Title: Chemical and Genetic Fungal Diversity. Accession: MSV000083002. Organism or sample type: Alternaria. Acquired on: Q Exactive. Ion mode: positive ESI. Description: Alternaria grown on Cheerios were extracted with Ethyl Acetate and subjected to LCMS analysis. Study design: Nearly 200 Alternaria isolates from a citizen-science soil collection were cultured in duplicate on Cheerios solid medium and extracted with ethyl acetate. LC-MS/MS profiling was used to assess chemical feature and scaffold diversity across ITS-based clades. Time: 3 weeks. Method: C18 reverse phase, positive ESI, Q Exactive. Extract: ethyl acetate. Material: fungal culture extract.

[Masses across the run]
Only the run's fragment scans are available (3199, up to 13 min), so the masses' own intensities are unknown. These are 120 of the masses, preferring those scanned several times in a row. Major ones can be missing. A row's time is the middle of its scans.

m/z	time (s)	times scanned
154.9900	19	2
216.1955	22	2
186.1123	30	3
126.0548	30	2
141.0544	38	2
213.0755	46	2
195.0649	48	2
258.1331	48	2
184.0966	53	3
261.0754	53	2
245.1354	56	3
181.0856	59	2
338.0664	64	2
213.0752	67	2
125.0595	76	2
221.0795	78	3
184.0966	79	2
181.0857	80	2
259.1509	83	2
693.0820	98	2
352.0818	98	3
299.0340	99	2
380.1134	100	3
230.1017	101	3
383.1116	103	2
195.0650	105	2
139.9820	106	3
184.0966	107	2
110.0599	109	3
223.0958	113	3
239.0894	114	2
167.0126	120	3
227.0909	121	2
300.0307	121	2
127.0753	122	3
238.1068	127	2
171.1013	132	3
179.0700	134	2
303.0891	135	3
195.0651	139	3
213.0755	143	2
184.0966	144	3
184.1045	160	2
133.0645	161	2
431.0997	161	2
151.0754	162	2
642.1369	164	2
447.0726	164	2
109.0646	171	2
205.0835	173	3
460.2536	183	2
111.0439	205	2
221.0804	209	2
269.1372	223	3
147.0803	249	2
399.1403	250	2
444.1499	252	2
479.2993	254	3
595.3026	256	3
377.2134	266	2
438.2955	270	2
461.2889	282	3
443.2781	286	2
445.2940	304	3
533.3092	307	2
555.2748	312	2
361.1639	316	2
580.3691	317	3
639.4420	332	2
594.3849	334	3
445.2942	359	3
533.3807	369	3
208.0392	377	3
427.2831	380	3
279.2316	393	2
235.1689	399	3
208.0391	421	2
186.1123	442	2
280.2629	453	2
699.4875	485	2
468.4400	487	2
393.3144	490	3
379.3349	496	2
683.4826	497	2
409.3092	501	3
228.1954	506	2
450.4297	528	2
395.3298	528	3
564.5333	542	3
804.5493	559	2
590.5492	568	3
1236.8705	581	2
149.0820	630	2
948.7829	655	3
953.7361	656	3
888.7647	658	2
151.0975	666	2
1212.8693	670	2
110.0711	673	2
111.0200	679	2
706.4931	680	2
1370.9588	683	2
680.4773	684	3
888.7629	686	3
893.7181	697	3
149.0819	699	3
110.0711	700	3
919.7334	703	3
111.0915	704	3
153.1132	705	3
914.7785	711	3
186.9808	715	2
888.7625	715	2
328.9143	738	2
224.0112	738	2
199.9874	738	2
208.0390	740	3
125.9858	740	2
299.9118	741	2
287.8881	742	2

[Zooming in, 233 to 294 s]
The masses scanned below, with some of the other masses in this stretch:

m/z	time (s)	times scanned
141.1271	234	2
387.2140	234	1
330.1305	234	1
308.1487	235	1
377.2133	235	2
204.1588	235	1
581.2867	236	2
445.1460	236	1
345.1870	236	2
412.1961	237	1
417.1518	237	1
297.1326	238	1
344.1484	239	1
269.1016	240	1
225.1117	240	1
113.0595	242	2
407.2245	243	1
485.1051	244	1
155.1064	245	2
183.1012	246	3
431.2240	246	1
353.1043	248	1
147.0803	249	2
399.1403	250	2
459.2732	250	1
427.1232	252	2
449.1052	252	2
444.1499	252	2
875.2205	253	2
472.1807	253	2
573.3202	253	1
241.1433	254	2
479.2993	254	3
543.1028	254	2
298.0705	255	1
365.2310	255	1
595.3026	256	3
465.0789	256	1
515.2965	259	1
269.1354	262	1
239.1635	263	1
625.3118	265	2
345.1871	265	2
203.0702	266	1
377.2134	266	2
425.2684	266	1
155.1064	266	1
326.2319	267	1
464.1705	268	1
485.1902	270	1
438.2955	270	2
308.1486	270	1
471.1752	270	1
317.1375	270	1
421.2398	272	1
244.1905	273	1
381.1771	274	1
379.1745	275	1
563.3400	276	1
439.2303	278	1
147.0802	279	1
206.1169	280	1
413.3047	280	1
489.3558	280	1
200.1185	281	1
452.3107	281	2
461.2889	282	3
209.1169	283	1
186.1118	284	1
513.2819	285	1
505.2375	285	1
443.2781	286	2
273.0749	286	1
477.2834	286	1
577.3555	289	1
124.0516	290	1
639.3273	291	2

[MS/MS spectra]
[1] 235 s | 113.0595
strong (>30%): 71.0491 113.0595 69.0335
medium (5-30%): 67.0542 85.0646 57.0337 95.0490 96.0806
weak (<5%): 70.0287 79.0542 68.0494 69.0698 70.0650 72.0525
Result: The ion is C6H9O2+.
Peak assignments:
  57.0337: C3H5O+ (C3H4O lost)
  67.0542: C5H7+ (CH2O2 lost)
  69.0335: C4H5O+ (C2H4O lost)
  71.0491: C4H7O+ (C2H2O lost)
  85.0646: C5H9O+ (CO lost)
  95.0490: C6H7O+ (H2O lost)
  113.0595: C6H9O2+ (precursor)

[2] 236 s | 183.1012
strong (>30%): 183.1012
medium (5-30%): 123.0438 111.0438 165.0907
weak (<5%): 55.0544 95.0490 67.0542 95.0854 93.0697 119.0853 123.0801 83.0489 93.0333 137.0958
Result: The ion is C10H15O3+.
Peak assignments:
  55.0544: C4H7+ (C6H8O3 lost)
  67.0542: C5H7+ (C5H8O3 lost)
  83.0489: C5H7O+ (C5H8O2 lost)
  93.0333: C6H5O+ (C4H10O2 lost)
  93.0697: C7H9+ (C3H6O3 lost)
  95.0490: C6H7O+ (C4H8O2 lost)
  95.0854: C7H11+ (C3H4O3 lost)
  111.0438: C6H7O2+ (C4H8O lost)
  119.0853: C9H11+ (CH2O2 + H2O lost)
  123.0438: C7H7O2+ (C3H8O lost)
  123.0801: C8H11O+ (C2H4O2 lost)
  137.0958: C9H13O+ (CH2O2 lost)
  165.0907: C10H13O2+ (H2O lost)
  183.1012: C10H15O3+ (precursor)

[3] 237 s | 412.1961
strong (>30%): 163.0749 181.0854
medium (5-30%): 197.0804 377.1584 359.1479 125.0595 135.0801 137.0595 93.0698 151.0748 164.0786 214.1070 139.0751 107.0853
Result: Best ion formula, uncertain: C20H30NO8+.
Peak assignments:
  93.0698: C7H9+
  107.0853: C8H11+
  125.0595: C7H9O2+
  135.0801: C9H11O+
  137.0595: C8H9O2+
  139.0751: C8H11O2+
  151.0748: C9H11O2+
  163.0749: C10H11O2+
  181.0854: C10H13O3+
  197.0804: C10H13O4+
  214.1070: C10H16NO4+ (C10H14O4 lost)
  359.1479: C20H23O6+ (2 H2O + NH3 lost)
  377.1584: C20H25O7+ (H2O + NH3 lost)

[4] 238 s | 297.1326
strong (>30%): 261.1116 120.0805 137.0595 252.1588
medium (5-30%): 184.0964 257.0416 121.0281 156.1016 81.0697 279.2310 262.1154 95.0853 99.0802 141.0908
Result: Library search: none. No confident formula. Losses from the precursor: 2 H2O to 261.1116. By mass alone: 156.1016 C8H14NO2+, 141.0908 C8H13O2+, 120.0805 C8H10N+, 99.0802 C6H11O+, 95.0853 C7H11+, 81.0697 C6H9+.

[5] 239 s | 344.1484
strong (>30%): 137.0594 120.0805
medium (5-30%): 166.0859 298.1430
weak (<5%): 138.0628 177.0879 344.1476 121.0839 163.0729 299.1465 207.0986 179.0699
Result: The ion is C19H22NO5+. Likely class: Carboxylic acids and derivatives.
Peak assignments:
  120.0805: C8H10N+
  137.0594: C8H9O2+
  166.0859: C9H12NO2+ (C10H10O3 lost)
  298.1430: C18H20NO3+ (CH2O2 lost)
  344.1476: C19H22NO5+ (precursor)

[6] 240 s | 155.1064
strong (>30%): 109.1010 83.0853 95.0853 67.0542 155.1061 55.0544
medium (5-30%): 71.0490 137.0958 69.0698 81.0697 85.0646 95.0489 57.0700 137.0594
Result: Ion C9H15O2+, likely [M+H]+ of C9H14O2; structure open.
Peak assignments:
  55.0544: C4H7+ (C5H8O2 lost)
  57.0700: C4H9+ (C5H6O2 lost)
  67.0542: C5H7+ (C4H8O2 lost)
  69.0698: C5H9+ (C4H6O2 lost)
  71.0490: C4H7O+ (C5H8O lost)
  81.0697: C6H9+ (C3H6O2 lost)
  83.0853: C6H11+ (C3H4O2 lost)
  85.0646: C5H9O+ (C4H6O lost)
  95.0489: C6H7O+ (C3H8O lost)
  95.0853: C7H11+ (C2H4O2 lost)
  109.1010: C8H13+ (CH2O2 lost)
  137.0958: C9H13O+ (H2O lost)
  155.1061: C9H15O2+ (precursor)
Candidates for C9H14O2 [M+H]+, with the chance of each:
  16% 5-pent-1-enyloxolan-2-one, CCCC=CC1CCC(=O)O1
  84% not listed

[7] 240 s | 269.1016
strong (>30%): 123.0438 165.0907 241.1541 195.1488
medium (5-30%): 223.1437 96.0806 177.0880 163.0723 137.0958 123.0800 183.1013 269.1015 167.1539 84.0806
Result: Best ion formula, uncertain: C13H17O6+.
Peak assignments:
  123.0438: C7H7O2+ (C6H10O4 lost)
  123.0800: C8H11O+ (C5H6O5 lost)
  137.0958: C9H13O+ (C4H4O5 lost)
  165.0907: C10H13O2+ (C3H4O4 lost)
  183.1013: C10H15O3+ (C3H2O3 lost)
  269.1015: C13H17O6+ (precursor)

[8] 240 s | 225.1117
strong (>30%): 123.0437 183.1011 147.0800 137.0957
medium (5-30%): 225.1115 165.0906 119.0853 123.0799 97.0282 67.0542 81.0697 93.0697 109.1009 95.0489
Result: Ion C12H17O4+, likely [M+H]+ of C12H16O4; structure open.
Peak assignments:
  67.0542: C5H7+ (C7H10O4 lost)
  81.0697: C6H9+ (C6H8O4 lost)
  93.0697: C7H9+ (C5H8O4 lost)
  95.0489: C6H7O+ (C6H10O3 lost)
  97.0282: C5H5O2+ (C7H12O2 lost)
  109.1009: C8H13+ (C4H4O4 lost)
  119.0853: C9H11+ (C3H6O4 lost)
  123.0437: C7H7O2+ (C5H10O2 lost)
  123.0799: C8H11O+ (C4H6O3 lost)
  137.0957: C9H13O+ (C3H4O3 lost)
  147.0800: C10H11O+ (C2H6O3 lost)
  165.0906: C10H13O2+ (C2H4O2 lost)
  183.1011: C10H15O3+ (C2H2O lost)
  225.1115: C12H17O4+ (precursor)

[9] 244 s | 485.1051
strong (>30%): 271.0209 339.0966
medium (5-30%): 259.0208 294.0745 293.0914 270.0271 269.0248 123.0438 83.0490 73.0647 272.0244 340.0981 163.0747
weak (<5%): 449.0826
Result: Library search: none. No confident formula. By mass alone: 123.0438 C7H7O2+, 83.0490 C5H7O+, 73.0647 C4H9O+.

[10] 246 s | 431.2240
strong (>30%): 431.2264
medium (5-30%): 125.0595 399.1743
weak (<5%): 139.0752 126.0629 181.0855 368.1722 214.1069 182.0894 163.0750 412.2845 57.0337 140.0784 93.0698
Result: Best ion formula, uncertain: C19H36NaO9+. Another ion of the same compound would help confirm this.

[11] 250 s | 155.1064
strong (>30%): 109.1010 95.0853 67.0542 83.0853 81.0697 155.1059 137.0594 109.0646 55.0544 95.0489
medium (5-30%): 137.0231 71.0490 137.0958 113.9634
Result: Ion C9H15O2+, likely [M+H]+ of C9H14O2; structure open.
Peak assignments:
  55.0544: C4H7+ (C5H8O2 lost)
  67.0542: C5H7+ (C4H8O2 lost)
  71.0490: C4H7O+ (C5H8O lost)
  81.0697: C6H9+ (C3H6O2 lost)
  83.0853: C6H11+ (C3H4O2 lost)
  95.0489: C6H7O+ (C3H8O lost)
  95.0853: C7H11+ (C2H4O2 lost)
  109.0646: C7H9O+ (C2H6O lost)
  109.1010: C8H13+ (CH2O2 lost)
  137.0958: C9H13O+ (H2O lost)
  155.1059: C9H15O2+ (precursor)
Candidates for C9H14O2 [M+H]+, with the chance of each:
  15% 5-pent-1-enyloxolan-2-one, CCCC=CC1CCC(=O)O1
  85% not listed

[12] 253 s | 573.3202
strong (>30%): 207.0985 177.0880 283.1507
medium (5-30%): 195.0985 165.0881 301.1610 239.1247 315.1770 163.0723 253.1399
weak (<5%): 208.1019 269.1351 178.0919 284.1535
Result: Best ion formula, uncertain: C36H45O6+. Another ion of the same compound would help confirm this. Much of the strong signal is not assigned to this ion.

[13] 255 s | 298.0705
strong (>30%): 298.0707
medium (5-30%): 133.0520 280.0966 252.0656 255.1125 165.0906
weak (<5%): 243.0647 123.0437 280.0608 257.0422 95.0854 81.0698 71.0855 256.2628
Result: Best ion formula, uncertain: C16H12NO5+.

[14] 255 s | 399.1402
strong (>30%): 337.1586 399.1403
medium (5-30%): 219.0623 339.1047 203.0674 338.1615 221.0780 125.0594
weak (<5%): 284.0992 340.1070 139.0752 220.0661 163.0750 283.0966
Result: Best ion formula, uncertain: C20H24NaO7+.

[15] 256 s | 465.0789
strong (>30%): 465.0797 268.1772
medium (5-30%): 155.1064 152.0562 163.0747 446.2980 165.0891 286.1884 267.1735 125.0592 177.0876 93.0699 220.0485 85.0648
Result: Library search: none. No confident formula. By mass alone: 155.1064 C9H15O2+, 125.0592 C7H9O2+, 93.0699 C7H9+, 85.0648 C5H9O+.

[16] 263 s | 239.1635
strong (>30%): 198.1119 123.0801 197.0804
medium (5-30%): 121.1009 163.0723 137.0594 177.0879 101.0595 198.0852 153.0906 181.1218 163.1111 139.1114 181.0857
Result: Best ion formula, uncertain: C14H23O3+. Much of the strong signal is not assigned to this ion.

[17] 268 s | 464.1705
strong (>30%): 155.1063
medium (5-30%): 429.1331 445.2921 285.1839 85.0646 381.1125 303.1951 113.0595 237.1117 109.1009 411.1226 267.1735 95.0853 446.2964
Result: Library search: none. No confident formula. Losses from the precursor: H2O + NH3 to 429.1331. By mass alone: 155.1063 C9H15O2+, 113.0595 C6H9O2+, 109.1009 C8H13+, 95.0853 C7H11+, 85.0646 C5H9O+.

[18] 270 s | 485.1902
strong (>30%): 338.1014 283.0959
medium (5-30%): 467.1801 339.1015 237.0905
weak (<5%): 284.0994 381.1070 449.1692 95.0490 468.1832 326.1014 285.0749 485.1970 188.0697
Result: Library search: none. Tentative formulas, best first: C25H29N2O8+ 0.82. Under C25H29N2O8+: peaks explained: 467.1801 C25H27N2O7+, 339.1015 C23H15O3+, 338.1014 C19H16NO5+, 283.0959 C17H15O4+, 237.0905 C16H13O2+. Losses from the precursor: H2O to 467.1801.

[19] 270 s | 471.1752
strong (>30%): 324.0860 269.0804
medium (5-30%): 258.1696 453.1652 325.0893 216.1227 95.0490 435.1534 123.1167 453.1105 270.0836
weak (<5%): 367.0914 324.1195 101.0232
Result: Best ion formula, uncertain: C24H27N2O8+.
Peak assignments:
  95.0490: C6H7O+
  123.1167: C9H15+
  216.1227: C10H18NO4+
  269.0804: C16H13O4+
  324.0860: C18H14NO5+ (C6H13NO3 lost)
  367.0914: C19H15N2O6+ (C5H12O2 lost)
  435.1534: C24H23N2O6+ (2 H2O lost)
  453.1652: C24H25N2O7+ (H2O lost)

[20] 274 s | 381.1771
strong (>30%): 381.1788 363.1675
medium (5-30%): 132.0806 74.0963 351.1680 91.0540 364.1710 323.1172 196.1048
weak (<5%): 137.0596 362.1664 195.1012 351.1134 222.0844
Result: Ion C20H26N2NaO4+, likely [M+Na]+ of C20H26N2O4; structure open. Another ion of the same compound would help confirm this.
Peak assignments:
  74.0963: C4H12N+
  91.0540: C7H7+
  132.0806: C9H10N+
  137.0596: C8H9O2+
  195.1012: C11H15O3+ (C9H11N2NaO lost)
  351.1680: C19H24N2NaO3+ (CH2O lost)
  363.1675: C20H24N2NaO3+ (H2O lost)
  381.1788: C20H26N2NaO4+ (precursor)

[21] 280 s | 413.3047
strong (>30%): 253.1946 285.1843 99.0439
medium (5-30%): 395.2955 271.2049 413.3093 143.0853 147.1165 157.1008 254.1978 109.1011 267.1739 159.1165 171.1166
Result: The ion is C27H41O3+. Likely class: Steroids and steroid derivatives.
Peak assignments:
  99.0439: C5H7O2+
  109.1011: C8H13+
  143.0853: C11H11+
  147.1165: C11H15+
  157.1008: C12H13+
  159.1165: C12H15+
  171.1166: C13H15+
  253.1946: C19H25+ (C8H16O3 lost)
  267.1739: C19H23O+ (C8H18O2 lost)
  271.2049: C19H27O+ (C8H14O2 lost)
  285.1843: C19H25O2+ (C8H16O lost)

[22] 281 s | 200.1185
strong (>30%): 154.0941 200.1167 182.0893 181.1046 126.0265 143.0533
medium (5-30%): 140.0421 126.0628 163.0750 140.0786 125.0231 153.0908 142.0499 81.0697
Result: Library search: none. No confident formula. By mass alone: 81.0697 C6H9+.

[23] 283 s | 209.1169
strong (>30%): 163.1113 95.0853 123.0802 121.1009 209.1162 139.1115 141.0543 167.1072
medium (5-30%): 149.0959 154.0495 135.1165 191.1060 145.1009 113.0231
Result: The ion is C12H17O3+.
Peak assignments:
  95.0853: C7H11+ (C5H6O3 lost)
  113.0231: C5H5O3+ (C7H12 lost)
  121.1009: C9H13+ (C3H4O3 lost)
  123.0802: C8H11O+ (C4H6O2 lost)
  135.1165: C10H15+ (C2H2O3 lost)
  139.1115: C9H15O+ (C3H2O2 lost)
  141.0543: C7H9O3+ (C5H8 lost)
  145.1009: C11H13+ (CH2O2 + H2O lost)
  149.0959: C10H13O+ (C2H4O2 lost)
  163.1113: C11H15O+ (CH2O2 lost)
  167.1072: C10H15O2+ (C2H2O lost)
  191.1060: C12H15O2+ (H2O lost)
  209.1162: C12H17O3+ (precursor)

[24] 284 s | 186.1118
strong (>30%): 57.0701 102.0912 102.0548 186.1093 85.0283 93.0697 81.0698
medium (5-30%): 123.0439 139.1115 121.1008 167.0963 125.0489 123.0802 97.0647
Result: Ion C9H16NO3+, likely [M+H]+ of C9H15NO3; structure open.
Peak assignments:
  57.0701: C4H9+ (C5H7NO3 lost)
  81.0698: C6H9+ (C3H7NO3 lost)
  85.0283: C4H5O2+ (C5H11NO lost)
  93.0697: C7H9+ (C2H7NO3 lost)
  97.0647: C6H9O+ (C3H7NO2 lost)
  102.0548: C4H8NO2+ (C5H8O lost)
  102.0912: C5H12NO+ (C4H4O2 lost)
  123.0439: C7H7O2+
  123.0802: C8H11O+ (CH5NO2 lost)
Candidates for C9H15NO3 [M+H]+, with the chance of each:
  7% CC(=O)CC(=O)NC(=O)CC(C)C (in silico)
  6% 2-methyl-N-(3-oxobutanoyl)butanamide, CCC(C)C(=O)NC(=O)CC(C)=O
  4% N-(3-oxobutanoyl)pentanamide, CCCCC(=O)NC(=O)CC(C)=O
  83% not listed

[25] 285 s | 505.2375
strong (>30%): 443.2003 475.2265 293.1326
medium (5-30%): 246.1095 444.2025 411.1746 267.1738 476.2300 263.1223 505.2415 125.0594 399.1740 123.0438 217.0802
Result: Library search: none. No confident formula. Losses from the precursor: CH2O to 475.2265. By mass alone: 125.0594 C7H9O2+, 123.0438 C7H7O2+.

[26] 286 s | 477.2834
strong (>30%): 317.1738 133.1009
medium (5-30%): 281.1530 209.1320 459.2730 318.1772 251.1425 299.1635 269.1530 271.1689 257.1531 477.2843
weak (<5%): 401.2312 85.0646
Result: Ion C27H41O7+, likely [M+H]+ of C27H40O7; structure open.
Peak assignments:
  85.0646: C5H9O+
  133.1009: C10H13+
  209.1320: C16H17+
  251.1425: C18H19O+
  257.1531: C17H21O2+
  269.1530: C18H21O2+
  271.1689: C18H23O2+
  299.1635: C19H23O3+ (C8H18O4 lost)
  317.1738: C19H25O4+ (C8H16O3 lost)
  401.2312: C24H33O5+ (C3H8O2 lost)
  459.2730: C27H39O6+ (H2O lost)
  477.2843: C27H41O7+ (precursor)

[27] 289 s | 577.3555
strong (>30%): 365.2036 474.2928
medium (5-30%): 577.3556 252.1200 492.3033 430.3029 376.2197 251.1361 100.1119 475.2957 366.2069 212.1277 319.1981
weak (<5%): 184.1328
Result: Ion C28H50N4NaO7+, likely [M+Na]+ of C28H50N4O7; structure open.
Peak assignments:
  100.1119: C6H14N+
  184.1328: C10H18NO2+
  212.1277: C11H18NO3+
  251.1361: C11H20N2NaO3+
  252.1200: C11H19NNaO4+
  376.2197: C18H31N3NaO4+
  430.3029: C23H41N3NaO3+ (C5H9NO4 lost)
  474.2928: C24H41N3NaO5+ (C4H9NO2 lost)
  492.3033: C24H43N3NaO6+ (C4H7NO lost)
  577.3556: C28H50N4NaO7+ (precursor)

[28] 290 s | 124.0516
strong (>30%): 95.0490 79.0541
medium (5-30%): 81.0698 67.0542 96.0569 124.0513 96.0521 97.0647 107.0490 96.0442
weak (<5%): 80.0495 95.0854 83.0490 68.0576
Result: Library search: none. No confident formula. Losses from the precursor: CO to 96.0569. By mass alone: 107.0490 C7H7O+, 96.0442 C5H6NO+, 95.0490 C6H7O+, 79.0541 C6H7+, 67.0542 C5H7+.

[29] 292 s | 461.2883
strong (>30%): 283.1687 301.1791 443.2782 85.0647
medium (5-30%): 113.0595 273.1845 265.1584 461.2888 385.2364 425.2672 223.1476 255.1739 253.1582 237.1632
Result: The ion is C27H41O6+.
Peak assignments:
  85.0647: C5H9O+
  113.0595: C6H9O2+
  223.1476: C17H19+
  237.1632: C18H21+
  253.1582: C18H21O+
  255.1739: C18H23O+
  273.1845: C18H25O2+ (C9H16O4 lost)
  283.1687: C19H23O2+ (C8H18O4 lost)
  301.1791: C19H25O3+ (C8H16O3 lost)
  385.2364: C24H33O4+ (C3H8O2 lost)
  425.2672: C27H37O4+ (2 H2O lost)
  443.2782: C27H39O5+ (H2O lost)
  461.2888: C27H41O6+ (precursor)

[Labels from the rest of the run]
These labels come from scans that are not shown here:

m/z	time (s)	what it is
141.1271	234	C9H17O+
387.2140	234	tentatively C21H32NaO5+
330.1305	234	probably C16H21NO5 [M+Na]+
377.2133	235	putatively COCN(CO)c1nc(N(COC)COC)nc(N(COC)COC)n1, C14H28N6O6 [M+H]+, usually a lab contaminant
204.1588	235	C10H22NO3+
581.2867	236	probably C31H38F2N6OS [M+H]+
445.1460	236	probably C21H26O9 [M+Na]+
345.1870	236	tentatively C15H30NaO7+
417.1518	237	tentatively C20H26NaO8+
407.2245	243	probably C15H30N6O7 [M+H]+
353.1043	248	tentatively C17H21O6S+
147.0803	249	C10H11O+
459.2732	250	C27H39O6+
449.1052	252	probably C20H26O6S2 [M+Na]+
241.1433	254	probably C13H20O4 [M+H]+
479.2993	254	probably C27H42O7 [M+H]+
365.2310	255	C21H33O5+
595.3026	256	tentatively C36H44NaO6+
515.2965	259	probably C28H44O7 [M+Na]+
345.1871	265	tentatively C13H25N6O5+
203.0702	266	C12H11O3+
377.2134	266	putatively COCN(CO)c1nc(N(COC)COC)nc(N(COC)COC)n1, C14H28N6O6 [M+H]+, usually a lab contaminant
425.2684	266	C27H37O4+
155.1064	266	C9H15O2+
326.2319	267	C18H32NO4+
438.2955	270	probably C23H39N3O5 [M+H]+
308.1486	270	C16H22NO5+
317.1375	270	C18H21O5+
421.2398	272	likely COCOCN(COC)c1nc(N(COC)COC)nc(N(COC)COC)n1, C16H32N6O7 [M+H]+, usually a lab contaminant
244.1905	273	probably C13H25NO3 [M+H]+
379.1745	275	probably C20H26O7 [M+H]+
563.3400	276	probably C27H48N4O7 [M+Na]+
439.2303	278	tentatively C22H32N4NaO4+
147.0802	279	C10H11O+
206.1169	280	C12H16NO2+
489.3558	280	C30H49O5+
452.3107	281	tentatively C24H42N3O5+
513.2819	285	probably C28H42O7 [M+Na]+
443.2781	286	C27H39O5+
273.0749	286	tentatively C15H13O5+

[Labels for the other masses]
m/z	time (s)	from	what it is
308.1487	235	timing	probably [M+H]+ of the molecule that gives 330.1305 (C16H21NO5)
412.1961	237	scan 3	tentatively C20H30NO8+
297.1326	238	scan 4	no label
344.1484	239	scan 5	C19H22NO5+
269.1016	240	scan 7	tentatively C13H17O6+
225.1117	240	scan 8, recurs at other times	probably C12H16O4 [M+H]+ (perhaps background, or a peak's tail)
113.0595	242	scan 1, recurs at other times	C6H9O2+ (perhaps background, or a peak's tail)
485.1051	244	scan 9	no label
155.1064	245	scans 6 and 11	probably C9H14O2 [M+H]+
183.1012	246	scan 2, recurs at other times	C10H15O3+ (perhaps background, or a peak's tail)
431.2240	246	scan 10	tentatively C19H36NaO9+
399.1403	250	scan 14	tentatively C20H24NaO7+
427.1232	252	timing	probably [M+H]+ of the molecule that gives 449.1052 (C20H26O6S2)
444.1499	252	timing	probably [M+NH4]+ of the molecule that gives 449.1052 (C20H26O6S2)
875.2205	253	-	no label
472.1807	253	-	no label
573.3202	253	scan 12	tentatively C36H45O6+ (the spectrum may be mixed)
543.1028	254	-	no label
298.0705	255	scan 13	tentatively C16H12NO5+
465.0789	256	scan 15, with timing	probably [M+K]+ of the molecule that gives 449.1052 (C20H26O6S2)
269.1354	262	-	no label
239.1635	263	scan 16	tentatively C14H23O3+ (the spectrum may be mixed)
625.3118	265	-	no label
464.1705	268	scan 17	no label
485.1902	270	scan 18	no label
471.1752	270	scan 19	tentatively C24H27N2O8+
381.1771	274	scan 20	probably C20H26N2O4 [M+Na]+
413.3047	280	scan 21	C27H41O3+
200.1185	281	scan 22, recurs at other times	no label (perhaps background, or a peak's tail)
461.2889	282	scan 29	C27H41O6+
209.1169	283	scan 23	C12H17O3+
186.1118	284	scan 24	probably C9H15NO3 [M+H]+
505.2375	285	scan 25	no label
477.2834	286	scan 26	probably C27H40O7 [M+H]+
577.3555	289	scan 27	probably C28H50N4O7 [M+Na]+
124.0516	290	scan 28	no label
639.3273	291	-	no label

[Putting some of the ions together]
- At 234 s, 2 masses probably come from one molecule, C16H21NO5: 330.1305 [M+Na]+ and 308.1487 [M+H]+.
- At 252 s, 4 masses probably come from one molecule, C20H26O6S2: 449.1052 [M+Na]+, 427.1232 [M+H]+, 444.1499 [M+NH4]+ and 465.0789 [M+K]+.